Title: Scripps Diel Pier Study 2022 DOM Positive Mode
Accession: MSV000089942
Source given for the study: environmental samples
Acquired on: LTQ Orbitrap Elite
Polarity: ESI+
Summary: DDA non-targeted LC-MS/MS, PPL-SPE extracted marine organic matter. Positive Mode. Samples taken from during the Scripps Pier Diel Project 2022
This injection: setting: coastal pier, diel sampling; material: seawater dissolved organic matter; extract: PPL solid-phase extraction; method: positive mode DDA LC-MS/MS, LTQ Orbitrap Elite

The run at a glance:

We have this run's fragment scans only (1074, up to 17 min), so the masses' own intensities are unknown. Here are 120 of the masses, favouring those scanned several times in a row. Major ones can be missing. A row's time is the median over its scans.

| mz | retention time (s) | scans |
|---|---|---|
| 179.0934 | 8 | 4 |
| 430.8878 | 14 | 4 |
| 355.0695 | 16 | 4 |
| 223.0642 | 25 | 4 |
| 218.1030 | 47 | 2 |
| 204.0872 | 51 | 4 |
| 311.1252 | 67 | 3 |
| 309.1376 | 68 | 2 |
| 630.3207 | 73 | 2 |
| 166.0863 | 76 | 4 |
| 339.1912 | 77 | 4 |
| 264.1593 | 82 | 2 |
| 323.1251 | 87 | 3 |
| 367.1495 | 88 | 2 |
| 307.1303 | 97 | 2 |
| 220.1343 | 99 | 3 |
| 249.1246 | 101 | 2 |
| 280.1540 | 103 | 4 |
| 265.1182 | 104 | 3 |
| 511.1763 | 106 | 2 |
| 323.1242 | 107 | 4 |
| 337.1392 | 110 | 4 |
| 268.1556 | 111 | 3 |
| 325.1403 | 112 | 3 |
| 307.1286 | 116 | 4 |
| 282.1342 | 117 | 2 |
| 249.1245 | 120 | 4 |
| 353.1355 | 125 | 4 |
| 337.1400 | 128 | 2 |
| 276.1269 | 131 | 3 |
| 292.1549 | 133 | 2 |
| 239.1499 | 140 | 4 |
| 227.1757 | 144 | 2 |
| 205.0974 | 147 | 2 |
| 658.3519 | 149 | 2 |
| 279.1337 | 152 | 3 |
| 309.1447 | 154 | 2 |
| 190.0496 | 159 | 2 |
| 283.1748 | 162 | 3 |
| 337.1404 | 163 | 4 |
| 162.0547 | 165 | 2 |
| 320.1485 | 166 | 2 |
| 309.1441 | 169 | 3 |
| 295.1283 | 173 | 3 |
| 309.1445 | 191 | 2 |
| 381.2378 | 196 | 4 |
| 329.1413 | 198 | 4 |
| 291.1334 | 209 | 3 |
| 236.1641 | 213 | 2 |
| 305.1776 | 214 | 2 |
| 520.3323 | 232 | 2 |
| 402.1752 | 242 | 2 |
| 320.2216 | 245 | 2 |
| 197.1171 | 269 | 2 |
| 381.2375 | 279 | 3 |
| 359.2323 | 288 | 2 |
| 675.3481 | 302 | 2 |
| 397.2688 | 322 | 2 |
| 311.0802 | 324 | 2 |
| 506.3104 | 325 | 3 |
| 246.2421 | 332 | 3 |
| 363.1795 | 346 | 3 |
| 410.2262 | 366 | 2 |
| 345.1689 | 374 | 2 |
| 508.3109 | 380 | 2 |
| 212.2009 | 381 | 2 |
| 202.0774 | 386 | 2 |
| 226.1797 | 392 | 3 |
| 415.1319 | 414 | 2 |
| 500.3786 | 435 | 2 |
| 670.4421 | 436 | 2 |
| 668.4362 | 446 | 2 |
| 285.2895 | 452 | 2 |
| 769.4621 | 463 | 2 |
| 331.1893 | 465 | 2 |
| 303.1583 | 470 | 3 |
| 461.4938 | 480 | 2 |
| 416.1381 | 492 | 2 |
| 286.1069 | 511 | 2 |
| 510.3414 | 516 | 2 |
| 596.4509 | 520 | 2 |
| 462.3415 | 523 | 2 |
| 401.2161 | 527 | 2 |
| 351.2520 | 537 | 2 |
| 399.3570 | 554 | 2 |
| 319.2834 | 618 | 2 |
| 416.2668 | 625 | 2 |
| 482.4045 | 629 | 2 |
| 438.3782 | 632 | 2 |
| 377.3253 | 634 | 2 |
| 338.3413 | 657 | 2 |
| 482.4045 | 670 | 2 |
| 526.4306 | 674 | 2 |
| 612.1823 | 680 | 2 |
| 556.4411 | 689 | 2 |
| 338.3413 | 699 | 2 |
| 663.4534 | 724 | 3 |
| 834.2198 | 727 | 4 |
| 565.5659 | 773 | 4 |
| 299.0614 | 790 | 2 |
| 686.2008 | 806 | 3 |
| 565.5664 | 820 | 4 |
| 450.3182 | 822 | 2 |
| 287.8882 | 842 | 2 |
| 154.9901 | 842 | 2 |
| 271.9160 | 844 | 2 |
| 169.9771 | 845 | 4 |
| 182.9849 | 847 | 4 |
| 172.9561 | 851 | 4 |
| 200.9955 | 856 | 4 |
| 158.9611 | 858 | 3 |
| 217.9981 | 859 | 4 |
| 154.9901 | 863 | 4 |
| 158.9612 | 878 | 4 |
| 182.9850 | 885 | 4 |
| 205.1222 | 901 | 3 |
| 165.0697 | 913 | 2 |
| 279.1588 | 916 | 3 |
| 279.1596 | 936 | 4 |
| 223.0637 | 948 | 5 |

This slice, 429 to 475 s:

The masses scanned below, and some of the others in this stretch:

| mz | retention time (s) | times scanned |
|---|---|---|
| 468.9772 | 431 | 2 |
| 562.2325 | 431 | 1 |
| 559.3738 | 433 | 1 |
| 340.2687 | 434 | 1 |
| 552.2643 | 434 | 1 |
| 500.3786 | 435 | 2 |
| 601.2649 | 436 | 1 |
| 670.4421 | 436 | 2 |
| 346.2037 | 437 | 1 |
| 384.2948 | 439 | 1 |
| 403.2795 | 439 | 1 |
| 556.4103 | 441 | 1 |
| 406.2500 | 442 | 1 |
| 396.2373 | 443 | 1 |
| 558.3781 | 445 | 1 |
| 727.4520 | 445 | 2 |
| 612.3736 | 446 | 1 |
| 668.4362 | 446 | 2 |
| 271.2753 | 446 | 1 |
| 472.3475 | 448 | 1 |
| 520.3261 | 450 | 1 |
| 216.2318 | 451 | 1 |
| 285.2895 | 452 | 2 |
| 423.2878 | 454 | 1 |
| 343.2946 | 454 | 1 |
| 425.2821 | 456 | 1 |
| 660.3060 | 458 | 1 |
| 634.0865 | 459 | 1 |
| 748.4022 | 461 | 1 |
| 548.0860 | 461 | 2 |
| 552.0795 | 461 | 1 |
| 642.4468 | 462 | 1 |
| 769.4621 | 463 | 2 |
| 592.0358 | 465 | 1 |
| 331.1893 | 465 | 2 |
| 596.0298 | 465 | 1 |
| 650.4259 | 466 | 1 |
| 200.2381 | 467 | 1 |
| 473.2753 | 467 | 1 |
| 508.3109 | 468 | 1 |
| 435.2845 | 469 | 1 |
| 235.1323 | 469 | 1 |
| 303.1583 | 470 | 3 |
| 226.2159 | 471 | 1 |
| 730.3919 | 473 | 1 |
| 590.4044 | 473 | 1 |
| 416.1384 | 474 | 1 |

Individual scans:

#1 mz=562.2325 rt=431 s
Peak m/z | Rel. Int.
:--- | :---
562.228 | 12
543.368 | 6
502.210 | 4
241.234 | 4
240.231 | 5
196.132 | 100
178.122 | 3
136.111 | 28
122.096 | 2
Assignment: Tentative formulas, best first: C21H40NO16+ 0.84. If C21H40NO16+: peaks explained: 240.231 C15H30NO+, 196.132 C11H18NO2+, 136.111 C9H14N+. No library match.

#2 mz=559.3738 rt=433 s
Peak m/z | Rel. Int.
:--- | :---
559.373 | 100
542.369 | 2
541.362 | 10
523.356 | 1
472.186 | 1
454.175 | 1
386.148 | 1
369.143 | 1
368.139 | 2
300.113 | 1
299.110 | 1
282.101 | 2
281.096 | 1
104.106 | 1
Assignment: Precursor loses H2O to 541.362. Tentative formulas, best first: C32H51N2O6+ 0.84. Top candidate: [M+H]+ of C32H50N2O6. If C32H51N2O6+: peaks explained: 541.362 C32H49N2O5+, 281.096 C21H13O+, 104.106 C5H14NO+. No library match.

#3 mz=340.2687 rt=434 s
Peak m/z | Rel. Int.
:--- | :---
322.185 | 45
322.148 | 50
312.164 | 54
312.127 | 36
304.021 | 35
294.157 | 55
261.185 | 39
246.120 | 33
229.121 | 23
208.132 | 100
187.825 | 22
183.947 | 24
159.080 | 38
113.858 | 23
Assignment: No confident formula. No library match.

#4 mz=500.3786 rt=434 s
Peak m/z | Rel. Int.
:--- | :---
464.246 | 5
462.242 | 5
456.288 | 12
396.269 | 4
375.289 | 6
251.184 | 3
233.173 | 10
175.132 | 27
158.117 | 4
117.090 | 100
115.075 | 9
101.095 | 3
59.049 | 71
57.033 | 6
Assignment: Tentatively PPG (8), CC(O)COC(C)COC(C)COC(C)COC(C)COC(C)COC(C)COC(C)CO (C24H50O9, [M+NH4]+). Class: Organooxygen compounds.
Candidates for C24H50O9 [M+NH4]+, with the chance of each:
- PPG (8), CC(O)COC(C)COC(C)COC(C)COC(C)COC(C)COC(C)COC(C)CO: 70%
- CC(O)COC(C)COC(C)COC(C)COCC(C)OCC(C)OCC(C)OCC(C)O: 6%
- none of these: 24%
Peak assignments:
- 57.033 = C3H5O+
- 59.049 = C3H7O+
- 115.075 = C6H11O2+
- 117.090 = C6H13O2+
- 158.117 = C8H16NO2+
- 175.132 = C9H19O3+
- 233.173 = C12H25O4+

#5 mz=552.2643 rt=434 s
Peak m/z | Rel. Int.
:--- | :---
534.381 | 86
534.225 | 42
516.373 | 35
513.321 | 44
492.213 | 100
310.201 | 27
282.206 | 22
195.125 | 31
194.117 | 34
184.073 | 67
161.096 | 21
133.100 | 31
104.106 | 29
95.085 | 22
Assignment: Small ions: 133.100 C10H13+, 104.106 C5H14NO+, 95.085 C7H11+. No confident formula. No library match.

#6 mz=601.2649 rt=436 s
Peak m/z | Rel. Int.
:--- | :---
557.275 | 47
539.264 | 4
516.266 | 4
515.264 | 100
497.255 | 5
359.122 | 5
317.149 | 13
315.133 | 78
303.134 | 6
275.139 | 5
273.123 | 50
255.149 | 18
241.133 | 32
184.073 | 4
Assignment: Likely formula C33H36N4O7 ([M+H]+, ion C33H37N4O7+). Class: Tetrapyrroles and derivatives.
Peak assignments:
- 241.133 = C15H17N2O+
- 255.149 = C16H19N2O+
- 273.123 = C15H17N2O3+
- 275.139 = C15H19N2O3+
- 303.134 = C16H19N2O4+
- 315.133 = C17H19N2O4+
- 317.149 = C17H21N2O4+
- 359.122 = C18H19N2O6+
- 557.275 = C32H37N4O5+ loss of CO2

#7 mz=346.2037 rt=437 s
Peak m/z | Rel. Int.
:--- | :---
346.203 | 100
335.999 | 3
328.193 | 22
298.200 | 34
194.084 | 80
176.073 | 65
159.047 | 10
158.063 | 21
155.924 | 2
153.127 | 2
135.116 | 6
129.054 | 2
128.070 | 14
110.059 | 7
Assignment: Tentative composition C17H32NO4S+.
Peak assignments:
- 110.059 = C6H8NO+
- 128.070 = C6H10NO2+
- 135.116 = C10H15+
- 158.063 = C7H12NOS+ loss of C10H20O3
- 159.047 = C7H11O2S+ loss of C10H21NO2
- 176.073 = C7H14NO2S+ loss of C10H18O2
- 194.084 = C7H16NO3S+ loss of C10H16O
- 298.200 = C16H28NO4+ loss of CH4S
- 328.193 = C17H30NO3S+ loss of H2O
- 346.203 = precursor

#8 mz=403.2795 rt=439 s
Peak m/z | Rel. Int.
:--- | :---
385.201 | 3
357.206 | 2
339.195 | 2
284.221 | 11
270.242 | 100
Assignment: Likely formula C20H38N2O6 ([M+H]+, ion C20H39N2O6+).
Candidates for C20H38N2O6 [M+H]+, with the chance of each:
- CCCCCCCCCCCC(=O)N(CCO)CCN(CC(=O)O)CC(=O)O: 10%
- none of these: 90%
Peak assignments:
- 270.242 = C16H32NO2+ loss of C4H7NO4
- 284.221 = C16H30NO3+ loss of C4H9NO3

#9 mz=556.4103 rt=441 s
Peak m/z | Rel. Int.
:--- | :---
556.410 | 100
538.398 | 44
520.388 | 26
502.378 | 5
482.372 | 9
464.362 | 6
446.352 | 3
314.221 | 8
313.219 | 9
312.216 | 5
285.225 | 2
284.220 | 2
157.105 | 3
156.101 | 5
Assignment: Tentative composition C33H54N3O4+.
Peak assignments:
- 156.101 = C8H14NO2+
- 312.216 = C17H30NO4+
- 314.221 = C19H28N3O+
- 464.362 = C30H46N3O+ loss of C3H8O3
- 482.372 = C30H48N3O2+ loss of C3H6O2
- 502.378 = C33H48N3O+ loss of 3 H2O
- 520.388 = C33H50N3O2+ loss of 2 H2O
- 538.398 = C33H52N3O3+ loss of H2O
- 556.410 = precursor

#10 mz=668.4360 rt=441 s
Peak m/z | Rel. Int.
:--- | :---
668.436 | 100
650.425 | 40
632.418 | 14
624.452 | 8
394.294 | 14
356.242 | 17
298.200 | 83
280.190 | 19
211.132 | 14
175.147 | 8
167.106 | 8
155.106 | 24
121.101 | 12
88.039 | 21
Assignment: The ion is C36H62NO10+.
Peak assignments:
- 88.039 = C3H6NO2+
- 121.101 = C9H13+
- 155.106 = C9H15O2+
- 167.106 = C10H15O2+
- 175.147 = C13H19+
- 211.132 = C12H19O3+
- 280.190 = C16H26NO3+
- 298.200 = C16H28NO4+
- 356.242 = C19H34NO5+
- 394.294 = C23H40NO4+
- 650.425 = C36H60NO9+ loss of H2O
- 668.436 = precursor

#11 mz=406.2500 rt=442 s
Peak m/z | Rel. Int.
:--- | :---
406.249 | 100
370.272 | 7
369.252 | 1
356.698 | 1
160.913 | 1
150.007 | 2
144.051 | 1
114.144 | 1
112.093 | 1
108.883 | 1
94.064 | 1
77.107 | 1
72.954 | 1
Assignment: Precursor loses HCl to 370.272. Small ions: 94.064 C6H8N+. No confident formula. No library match.

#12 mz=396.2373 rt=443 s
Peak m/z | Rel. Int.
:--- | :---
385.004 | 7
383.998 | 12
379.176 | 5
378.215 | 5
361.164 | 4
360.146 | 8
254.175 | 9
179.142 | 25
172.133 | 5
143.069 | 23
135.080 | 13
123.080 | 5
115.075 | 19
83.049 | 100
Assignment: Tentative composition C21H34NO6+.
Peak assignments:
- 83.049 = C5H7O+
- 115.075 = C6H11O2+
- 123.080 = C8H11O+
- 135.080 = C9H11O+
- 143.069 = C7H11O3+
- 172.133 = C9H18NO2+
- 179.142 = C12H19O+
- 254.175 = C14H24NO3+ loss of C7H10O3

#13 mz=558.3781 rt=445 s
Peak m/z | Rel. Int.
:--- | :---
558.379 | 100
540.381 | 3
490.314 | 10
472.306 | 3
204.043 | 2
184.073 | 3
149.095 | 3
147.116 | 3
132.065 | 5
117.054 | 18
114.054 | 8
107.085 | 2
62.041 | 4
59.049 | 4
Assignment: Tentative composition C33H52NO6+. This scan alone may not settle the call.
Peak assignments:
- 59.049 = C3H7O+
- 107.085 = C8H11+
- 114.054 = C5H8NO2+
- 117.054 = C5H9O3+
- 132.065 = C5H10NO3+
- 147.116 = C11H15+
- 149.095 = C10H13O+
- 472.306 = C28H42NO5+ loss of C5H10O
- 490.314 = C28H44NO6+ loss of C5H8
- 558.379 = precursor

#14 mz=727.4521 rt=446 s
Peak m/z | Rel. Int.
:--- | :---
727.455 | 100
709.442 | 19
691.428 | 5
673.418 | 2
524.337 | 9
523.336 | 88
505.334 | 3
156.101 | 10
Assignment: Precursor loses H2O to 709.442. Small ions: 156.101 C8H14NO2+. Tentative formulas, best first: C41H63N2O9+ 0.37. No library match.

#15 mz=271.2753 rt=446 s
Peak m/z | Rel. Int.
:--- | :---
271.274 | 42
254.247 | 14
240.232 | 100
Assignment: Tentatively N-[3-(methylamino)propyl]dodecanamide, CCCCCCCCCCCC(=O)NCCCNC or a related isomer (C16H34N2O, [M+H]+).
Peak assignments:
- 240.232 = C15H30NO+ loss of CH5N
- 254.247 = C16H32NO+ loss of NH3
- 271.274 = precursor

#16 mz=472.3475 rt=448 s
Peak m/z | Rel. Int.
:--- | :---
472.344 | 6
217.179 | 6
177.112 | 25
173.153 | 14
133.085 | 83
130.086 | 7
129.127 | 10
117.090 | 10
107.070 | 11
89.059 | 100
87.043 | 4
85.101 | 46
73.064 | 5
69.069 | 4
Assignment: Tentatively CCCCCCOCCOCCOCCOCCOCCOCCOCCOCCO (C22H46O9, [M+NH4]+). Class: Organooxygen compounds.
Candidates for C22H46O9 [M+NH4]+, with the chance of each:
- CCCCCCOCCOCCOCCOCCOCCOCCOCCOCCO: 59%
- CCC(C)CCOCCOCCOCCOCCOCCOCCOCCOCCO: 8%
- none of these: 33%
Peak assignments:
- 73.064 = C4H9O+
- 85.101 = C6H13+
- 89.059 = C4H9O2+
- 107.070 = C4H11O3+
- 117.090 = C6H13O2+
- 129.127 = C8H17O+
- 133.085 = C6H13O3+
- 173.153 = C10H21O2+
- 177.112 = C8H17O4+
- 217.179 = C12H25O3+
- 472.344 = precursor

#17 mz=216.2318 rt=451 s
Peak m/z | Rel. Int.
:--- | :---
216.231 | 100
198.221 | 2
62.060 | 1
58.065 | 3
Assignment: Likely formula C13H29NO ([M+H]+, ion C13H30NO+).
Candidates for C13H29NO [M+H]+, with the chance of each:
- 11-(dimethylamino)undecan-2-ol, CC(O)CCCCCCCCCN(C)C: 20%
- 11-(dimethylamino)undecan-1-ol, CN(C)CCCCCCCCCCCO: 11%
- 1-(decylamino)propan-2-ol, CCCCCCCCCCNCC(C)O: 6%
- none of these: 63%
Peak assignments:
- 58.065 = C3H8N+ loss of C10H22O
- 62.060 = C2H8NO+ loss of C11H22
- 198.221 = C13H28N+ loss of H2O
- 216.231 = precursor

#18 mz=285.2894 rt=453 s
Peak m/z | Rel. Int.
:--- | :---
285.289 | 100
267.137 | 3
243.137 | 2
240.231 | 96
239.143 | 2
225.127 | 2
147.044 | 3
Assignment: Tentatively N-[3-(Dimethylamino)propyl]dodecanamide, CCCCCCCCCCCC(=O)NCCCN(C)C or a related isomer (C17H36N2O, [M+H]+). Class: Fatty Acyls.
Peak assignments:
- 240.231 = C15H30NO+ loss of C2H7N
- 285.289 = precursor

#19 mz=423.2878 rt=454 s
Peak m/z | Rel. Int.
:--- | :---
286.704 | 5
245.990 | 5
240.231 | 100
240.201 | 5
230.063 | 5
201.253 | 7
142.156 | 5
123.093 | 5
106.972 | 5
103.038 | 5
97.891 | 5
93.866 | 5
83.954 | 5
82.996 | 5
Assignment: Tentatively CCCCCCCCCCCC(=O)NCCC[N+](C)(C)CC(O)CS(=O)(=O)[O-] or a related isomer (C20H42N2O5S, [M+H]+). Class: Fatty Acyls.
Peak assignments:
- 103.038 = C4H7O3+
- 240.231 = C15H30NO+ loss of C5H13NO4S

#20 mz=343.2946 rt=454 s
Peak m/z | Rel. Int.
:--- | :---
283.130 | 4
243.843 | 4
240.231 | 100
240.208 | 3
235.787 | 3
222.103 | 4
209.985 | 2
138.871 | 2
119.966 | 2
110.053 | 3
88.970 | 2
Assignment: The ion is C19H39N2O3+. Class: Carboxylic acids and derivatives.
Peak assignments:
- 240.231 = C15H30NO+ loss of C4H9NO2

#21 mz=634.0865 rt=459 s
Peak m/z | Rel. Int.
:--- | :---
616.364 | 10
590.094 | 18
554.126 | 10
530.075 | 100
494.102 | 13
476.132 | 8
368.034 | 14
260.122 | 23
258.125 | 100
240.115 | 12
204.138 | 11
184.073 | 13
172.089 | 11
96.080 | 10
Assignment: Precursor loses CO2 to 590.094, SO3 to 554.126. Small ions: 96.080 C6H10N+. No confident formula. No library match.

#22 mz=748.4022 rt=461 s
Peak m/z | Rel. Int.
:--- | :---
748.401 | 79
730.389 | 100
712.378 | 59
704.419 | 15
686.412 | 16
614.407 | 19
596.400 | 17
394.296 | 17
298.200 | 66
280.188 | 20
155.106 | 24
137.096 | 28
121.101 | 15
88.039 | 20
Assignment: Precursor loses H2O to 730.389, 2 H2O to 712.378. Tentative formulas, best first: C36H63NO13P+ 0.68. Top candidate: [M+H]+ of C36H62NO13P. If C36H63NO13P+: peaks explained: 730.389 C36H61NO12P+, 712.378 C36H59NO11P+, 298.200 C16H28NO4+, 280.188 C16H26NO3+, 155.106 C9H15O2+, 137.096 C9H13O+, 121.101 C9H13+, 88.039 C3H6NO2+. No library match.

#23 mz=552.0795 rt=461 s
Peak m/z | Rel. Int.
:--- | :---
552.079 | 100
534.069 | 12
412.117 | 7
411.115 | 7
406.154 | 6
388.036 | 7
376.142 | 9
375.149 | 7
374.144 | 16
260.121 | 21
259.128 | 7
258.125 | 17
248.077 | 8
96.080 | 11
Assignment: Precursor loses H2O to 534.069. Small ions: 96.080 C6H10N+. No confident formula. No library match.

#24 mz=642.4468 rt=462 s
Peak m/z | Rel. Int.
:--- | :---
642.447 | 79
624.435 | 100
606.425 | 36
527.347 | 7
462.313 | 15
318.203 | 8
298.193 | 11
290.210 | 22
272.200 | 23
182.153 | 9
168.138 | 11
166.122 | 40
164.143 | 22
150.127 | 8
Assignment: Tentative composition C37H60N3O6+.
Peak assignments:
- 150.127 = C10H16N+
- 164.143 = C11H18N+
- 166.122 = C10H16NO+
- 168.138 = C10H18NO+
- 182.153 = C11H20NO+
- 272.200 = C18H26NO+
- 290.210 = C18H28NO2+
- 298.193 = C20H26O2+•
- 318.203 = C19H28NO3+
- 527.347 = C31H47N2O5+ loss of C6H13NO
- 606.425 = C37H56N3O4+ loss of 2 H2O
- 624.435 = C37H58N3O5+ loss of H2O
- 642.447 = precursor

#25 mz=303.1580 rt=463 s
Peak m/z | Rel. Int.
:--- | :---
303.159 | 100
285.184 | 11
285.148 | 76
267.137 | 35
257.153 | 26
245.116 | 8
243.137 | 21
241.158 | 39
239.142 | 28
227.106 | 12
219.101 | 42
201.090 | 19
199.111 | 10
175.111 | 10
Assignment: The ion is C18H23O4+.
Peak assignments:
- 175.111 = C12H15O+ loss of C6H8O3
- 199.111 = C14H15O+ loss of C4H8O3
- 201.090 = C13H13O2+ loss of C5H10O2
- 219.101 = C13H15O3+ loss of C5H8O
- 227.106 = C15H15O2+ loss of C3H8O2
- 239.142 = C17H19O+ loss of CH2O2 + H2O
- 241.158 = C17H21O+ loss of CH2O3
- 243.137 = C16H19O2+ loss of C2H4O2
- 245.116 = C15H17O3+ loss of C3H6O
- 257.153 = C17H21O2+ loss of CH2O2
- 267.137 = C18H19O2+ loss of 2 H2O
- 285.148 = C18H21O3+ loss of H2O
- 303.159 = precursor

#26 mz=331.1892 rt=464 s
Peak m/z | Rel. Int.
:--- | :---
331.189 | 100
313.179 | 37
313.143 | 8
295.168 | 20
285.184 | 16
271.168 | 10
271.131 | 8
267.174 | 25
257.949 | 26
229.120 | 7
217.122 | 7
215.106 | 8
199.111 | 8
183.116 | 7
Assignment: The ion is C20H27O4+.
Peak assignments:
- 183.116 = C14H15+ loss of C6H12O4
- 199.111 = C14H15O+ loss of C6H12O3
- 215.106 = C14H15O2+ loss of C6H12O2
- 217.122 = C14H17O2+ loss of C6H10O2
- 267.174 = C19H23O+ loss of CH2O2 + H2O
- 271.131 = C17H19O3+ loss of C3H8O
- 271.168 = C18H23O2+ loss of C2H4O2
- 285.184 = C19H25O2+ loss of CH2O2
- 295.168 = C20H23O2+ loss of 2 H2O
- 313.179 = C20H25O3+ loss of H2O
- 331.189 = precursor

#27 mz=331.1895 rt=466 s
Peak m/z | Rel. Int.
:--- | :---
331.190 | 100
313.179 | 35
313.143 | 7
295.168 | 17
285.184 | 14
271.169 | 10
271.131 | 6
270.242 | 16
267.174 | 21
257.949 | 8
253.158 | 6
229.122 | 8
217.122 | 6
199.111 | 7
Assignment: The ion is C20H27O4+.
Peak assignments:
- 199.111 = C14H15O+ loss of C6H12O3
- 217.122 = C14H17O2+ loss of C6H10O2
- 229.122 = C15H17O2+ loss of C5H10O2
- 253.158 = C18H21O+ loss of C2H6O3
- 267.174 = C19H23O+ loss of CH2O2 + H2O
- 271.131 = C17H19O3+ loss of C3H8O
- 271.169 = C18H23O2+ loss of C2H4O2
- 285.184 = C19H25O2+ loss of CH2O2
- 295.168 = C20H23O2+ loss of 2 H2O
- 313.179 = C20H25O3+ loss of H2O
- 331.190 = precursor

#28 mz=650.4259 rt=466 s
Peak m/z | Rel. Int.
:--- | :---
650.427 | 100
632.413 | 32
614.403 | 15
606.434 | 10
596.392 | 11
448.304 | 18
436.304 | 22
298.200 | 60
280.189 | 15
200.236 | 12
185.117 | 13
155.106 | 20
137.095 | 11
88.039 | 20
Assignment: Tentative composition C36H60NO9+. Another ion of the same compound would help confirm this.
Peak assignments:
- 88.039 = C3H6NO2+
- 137.095 = C9H13O+
- 155.106 = C9H15O2+
- 185.117 = C10H17O3+
- 200.236 = C13H30N+
- 280.189 = C16H26NO3+
- 298.200 = C16H28NO4+
- 436.304 = C25H42NO5+
- 448.304 = C26H42NO5+
- 596.392 = C36H54NO6+ loss of 3 H2O
- 606.434 = C35H60NO7+ loss of CO2
- 614.403 = C36H56NO7+ loss of 2 H2O
- 632.413 = C36H58NO8+ loss of H2O
- 650.427 = precursor

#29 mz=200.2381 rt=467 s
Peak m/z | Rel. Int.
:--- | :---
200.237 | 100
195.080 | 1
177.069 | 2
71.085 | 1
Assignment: Tentative composition C13H30N+.

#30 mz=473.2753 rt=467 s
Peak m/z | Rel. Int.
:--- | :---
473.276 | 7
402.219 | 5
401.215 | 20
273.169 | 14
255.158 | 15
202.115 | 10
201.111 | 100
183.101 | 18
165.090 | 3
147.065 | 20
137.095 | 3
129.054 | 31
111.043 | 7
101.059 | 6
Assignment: C24H41O9+ fits the precursor's mass; [M+H]+ of C24H40O9. Structure not assigned.
Peak assignments:
- 101.059 = C5H9O2+
- 111.043 = C6H7O2+
- 129.054 = C6H9O3+
- 147.065 = C6H11O4+
- 183.101 = C10H15O3+
- 201.111 = C10H17O4+
- 255.158 = C14H23O4+
- 273.169 = C14H25O5+
- 401.215 = C20H33O8+ loss of C4H8O
- 473.276 = precursor

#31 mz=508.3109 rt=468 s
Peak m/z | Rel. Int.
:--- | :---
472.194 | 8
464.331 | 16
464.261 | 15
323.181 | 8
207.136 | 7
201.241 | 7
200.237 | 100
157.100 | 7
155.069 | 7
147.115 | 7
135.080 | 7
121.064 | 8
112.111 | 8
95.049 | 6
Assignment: Small ions: 157.100 C12H13+, 147.115 C11H15+, 135.080 C9H11O+, 112.111 C7H14N+, 95.049 C6H7O+. No confident formula. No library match.

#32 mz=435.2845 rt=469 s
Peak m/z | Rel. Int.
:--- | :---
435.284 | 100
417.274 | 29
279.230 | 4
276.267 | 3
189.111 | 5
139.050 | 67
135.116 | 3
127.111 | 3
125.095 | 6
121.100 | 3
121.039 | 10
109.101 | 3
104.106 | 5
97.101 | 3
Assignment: The ion is C24H39N2O5+.
Peak assignments:
- 97.101 = C7H13+
- 104.106 = C5H14NO+
- 109.101 = C8H13+
- 121.039 = C6H5N2O+
- 125.095 = C8H13O+
- 127.111 = C8H15O+
- 135.116 = C10H15+
- 139.050 = C6H7N2O2+
- 189.111 = C9H17O4+
- 279.230 = C18H31O2+ loss of C6H8N2O3
- 417.274 = C24H37N2O4+ loss of H2O
- 435.284 = precursor

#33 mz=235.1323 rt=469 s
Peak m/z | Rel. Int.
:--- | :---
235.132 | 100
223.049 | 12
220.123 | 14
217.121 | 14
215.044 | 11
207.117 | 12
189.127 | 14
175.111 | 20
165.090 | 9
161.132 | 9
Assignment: The ion is C14H19O3+.
Peak assignments:
- 161.132 = C12H17+ loss of C2H2O3
- 165.090 = C10H13O2+ loss of C4H6O
- 175.111 = C12H15O+ loss of C2H4O2
- 189.127 = C13H17O+ loss of CH2O2
- 217.121 = C14H17O2+ loss of H2O
- 235.132 = precursor

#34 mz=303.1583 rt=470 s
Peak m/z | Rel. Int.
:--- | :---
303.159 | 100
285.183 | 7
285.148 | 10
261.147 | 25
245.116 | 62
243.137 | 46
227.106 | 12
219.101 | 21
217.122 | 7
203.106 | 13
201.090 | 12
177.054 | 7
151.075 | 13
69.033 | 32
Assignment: The ion is C18H23O4+.
Peak assignments:
- 69.033 = C4H5O+
- 151.075 = C9H11O2+ loss of C9H12O2
- 177.054 = C10H9O3+ loss of C8H14O
- 201.090 = C13H13O2+ loss of C5H10O2
- 203.106 = C13H15O2+ loss of C5H8O2
- 217.122 = C14H17O2+ loss of C4H6O2
- 219.101 = C13H15O3+ loss of C5H8O
- 227.106 = C15H15O2+ loss of C3H8O2
- 243.137 = C16H19O2+ loss of C2H4O2
- 245.116 = C15H17O3+ loss of C3H6O
- 261.147 = C16H21O3+ loss of C2H2O
- 285.148 = C18H21O3+ loss of H2O
- 303.159 = precursor

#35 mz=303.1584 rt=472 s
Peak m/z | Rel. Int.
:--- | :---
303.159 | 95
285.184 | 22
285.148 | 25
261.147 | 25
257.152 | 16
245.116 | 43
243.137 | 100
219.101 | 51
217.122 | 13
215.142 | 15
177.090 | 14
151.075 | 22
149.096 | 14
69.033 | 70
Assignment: The ion is C18H23O4+.
Peak assignments:
- 69.033 = C4H5O+
- 149.096 = C10H13O+ loss of C8H10O3
- 151.075 = C9H11O2+ loss of C9H12O2
- 177.090 = C11H13O2+ loss of C7H10O2
- 215.142 = C15H19O+ loss of C3H4O3
- 217.122 = C14H17O2+ loss of C4H6O2
- 219.101 = C13H15O3+ loss of C5H8O
- 243.137 = C16H19O2+ loss of C2H4O2
- 245.116 = C15H17O3+ loss of C3H6O
- 257.152 = C17H21O2+ loss of CH2O2
- 261.147 = C16H21O3+ loss of C2H2O
- 285.148 = C18H21O3+ loss of H2O
- 303.159 = precursor

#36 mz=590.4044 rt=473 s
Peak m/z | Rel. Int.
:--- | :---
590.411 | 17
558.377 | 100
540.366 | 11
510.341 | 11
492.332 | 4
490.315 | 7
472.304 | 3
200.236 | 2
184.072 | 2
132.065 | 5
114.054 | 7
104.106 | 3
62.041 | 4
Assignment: Likely formula C34H55NO7 ([M+H]+, ion C34H56NO7+).
Peak assignments:
- 114.054 = C5H8NO2+
- 132.065 = C5H10NO3+
- 490.315 = C28H44NO6+ loss of C6H12O
- 492.332 = C28H46NO6+ loss of C6H10O
- 510.341 = C28H48NO7+ loss of C6H8
- 540.366 = C33H50NO5+
- 558.377 = C33H52NO6+ loss of CH4O

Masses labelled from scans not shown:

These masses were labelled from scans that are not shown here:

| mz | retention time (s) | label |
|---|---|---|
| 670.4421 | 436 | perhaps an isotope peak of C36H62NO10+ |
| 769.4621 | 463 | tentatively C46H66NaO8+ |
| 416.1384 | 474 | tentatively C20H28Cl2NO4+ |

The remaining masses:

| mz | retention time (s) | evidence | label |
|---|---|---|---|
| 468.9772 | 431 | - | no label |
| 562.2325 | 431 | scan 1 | no label |
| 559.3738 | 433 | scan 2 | no label |
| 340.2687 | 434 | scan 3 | no label |
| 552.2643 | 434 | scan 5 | no label |
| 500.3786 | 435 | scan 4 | tentatively PPG (8), C24H50O9 [M+NH4]+, usually a lab contaminant |
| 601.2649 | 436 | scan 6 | probably C33H36N4O7 [M+H]+ |
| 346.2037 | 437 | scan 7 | tentatively C17H32NO4S+ |
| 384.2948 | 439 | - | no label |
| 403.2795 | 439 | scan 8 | probably C20H38N2O6 [M+H]+ |
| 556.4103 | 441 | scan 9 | tentatively C33H54N3O4+ |
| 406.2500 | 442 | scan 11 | no label |
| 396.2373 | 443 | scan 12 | tentatively C21H34NO6+ |
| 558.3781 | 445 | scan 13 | tentatively C33H52NO6+ |
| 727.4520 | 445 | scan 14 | no label |
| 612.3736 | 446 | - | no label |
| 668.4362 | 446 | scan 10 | C36H62NO10+ |
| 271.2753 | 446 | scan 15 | tentatively N-[3-(methylamino)propyl]dodecanamide or an isomer, C16H34N2O [M+H]+, usually a lab contaminant |
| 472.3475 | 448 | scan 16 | tentatively CCCCCCOCCOCCOCCOCCOCCOCCOCCOCCO, C22H46O9 [M+NH4]+, usually a lab contaminant |
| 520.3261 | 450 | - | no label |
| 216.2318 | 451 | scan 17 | probably C13H29NO [M+H]+ |
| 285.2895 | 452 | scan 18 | tentatively N-[3-(Dimethylamino)propyl]dodecanamide or an isomer, C17H36N2O [M+H]+, usually a lab contaminant |
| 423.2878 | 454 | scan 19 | tentatively CCCCCCCCCCCC(=O)NCCC[N+](C)(C)CC(O)CS(=O)(=O)[O-] or an isomer, C20H42N2O5S [M+H]+, usually a lab contaminant |
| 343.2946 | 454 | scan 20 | C19H39N2O3+ |
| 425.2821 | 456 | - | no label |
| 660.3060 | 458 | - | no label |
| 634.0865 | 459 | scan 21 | no label |
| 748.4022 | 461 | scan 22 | no label |
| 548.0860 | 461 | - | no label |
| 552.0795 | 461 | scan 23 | no label |
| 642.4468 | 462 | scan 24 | tentatively C37H60N3O6+ |
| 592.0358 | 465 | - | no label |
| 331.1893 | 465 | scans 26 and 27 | C20H27O4+ |
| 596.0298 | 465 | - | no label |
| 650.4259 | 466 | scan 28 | tentatively C36H60NO9+ |
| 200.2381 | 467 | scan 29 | tentatively C13H30N+ |
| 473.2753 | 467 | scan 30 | probably C24H40O9 [M+H]+ |
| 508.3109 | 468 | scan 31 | no label |
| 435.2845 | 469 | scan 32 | C24H39N2O5+ |
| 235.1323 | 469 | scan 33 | C14H19O3+ |
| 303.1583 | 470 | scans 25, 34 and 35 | C18H23O4+ |
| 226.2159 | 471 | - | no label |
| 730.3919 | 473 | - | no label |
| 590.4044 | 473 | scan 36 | probably C34H55NO7 [M+H]+ |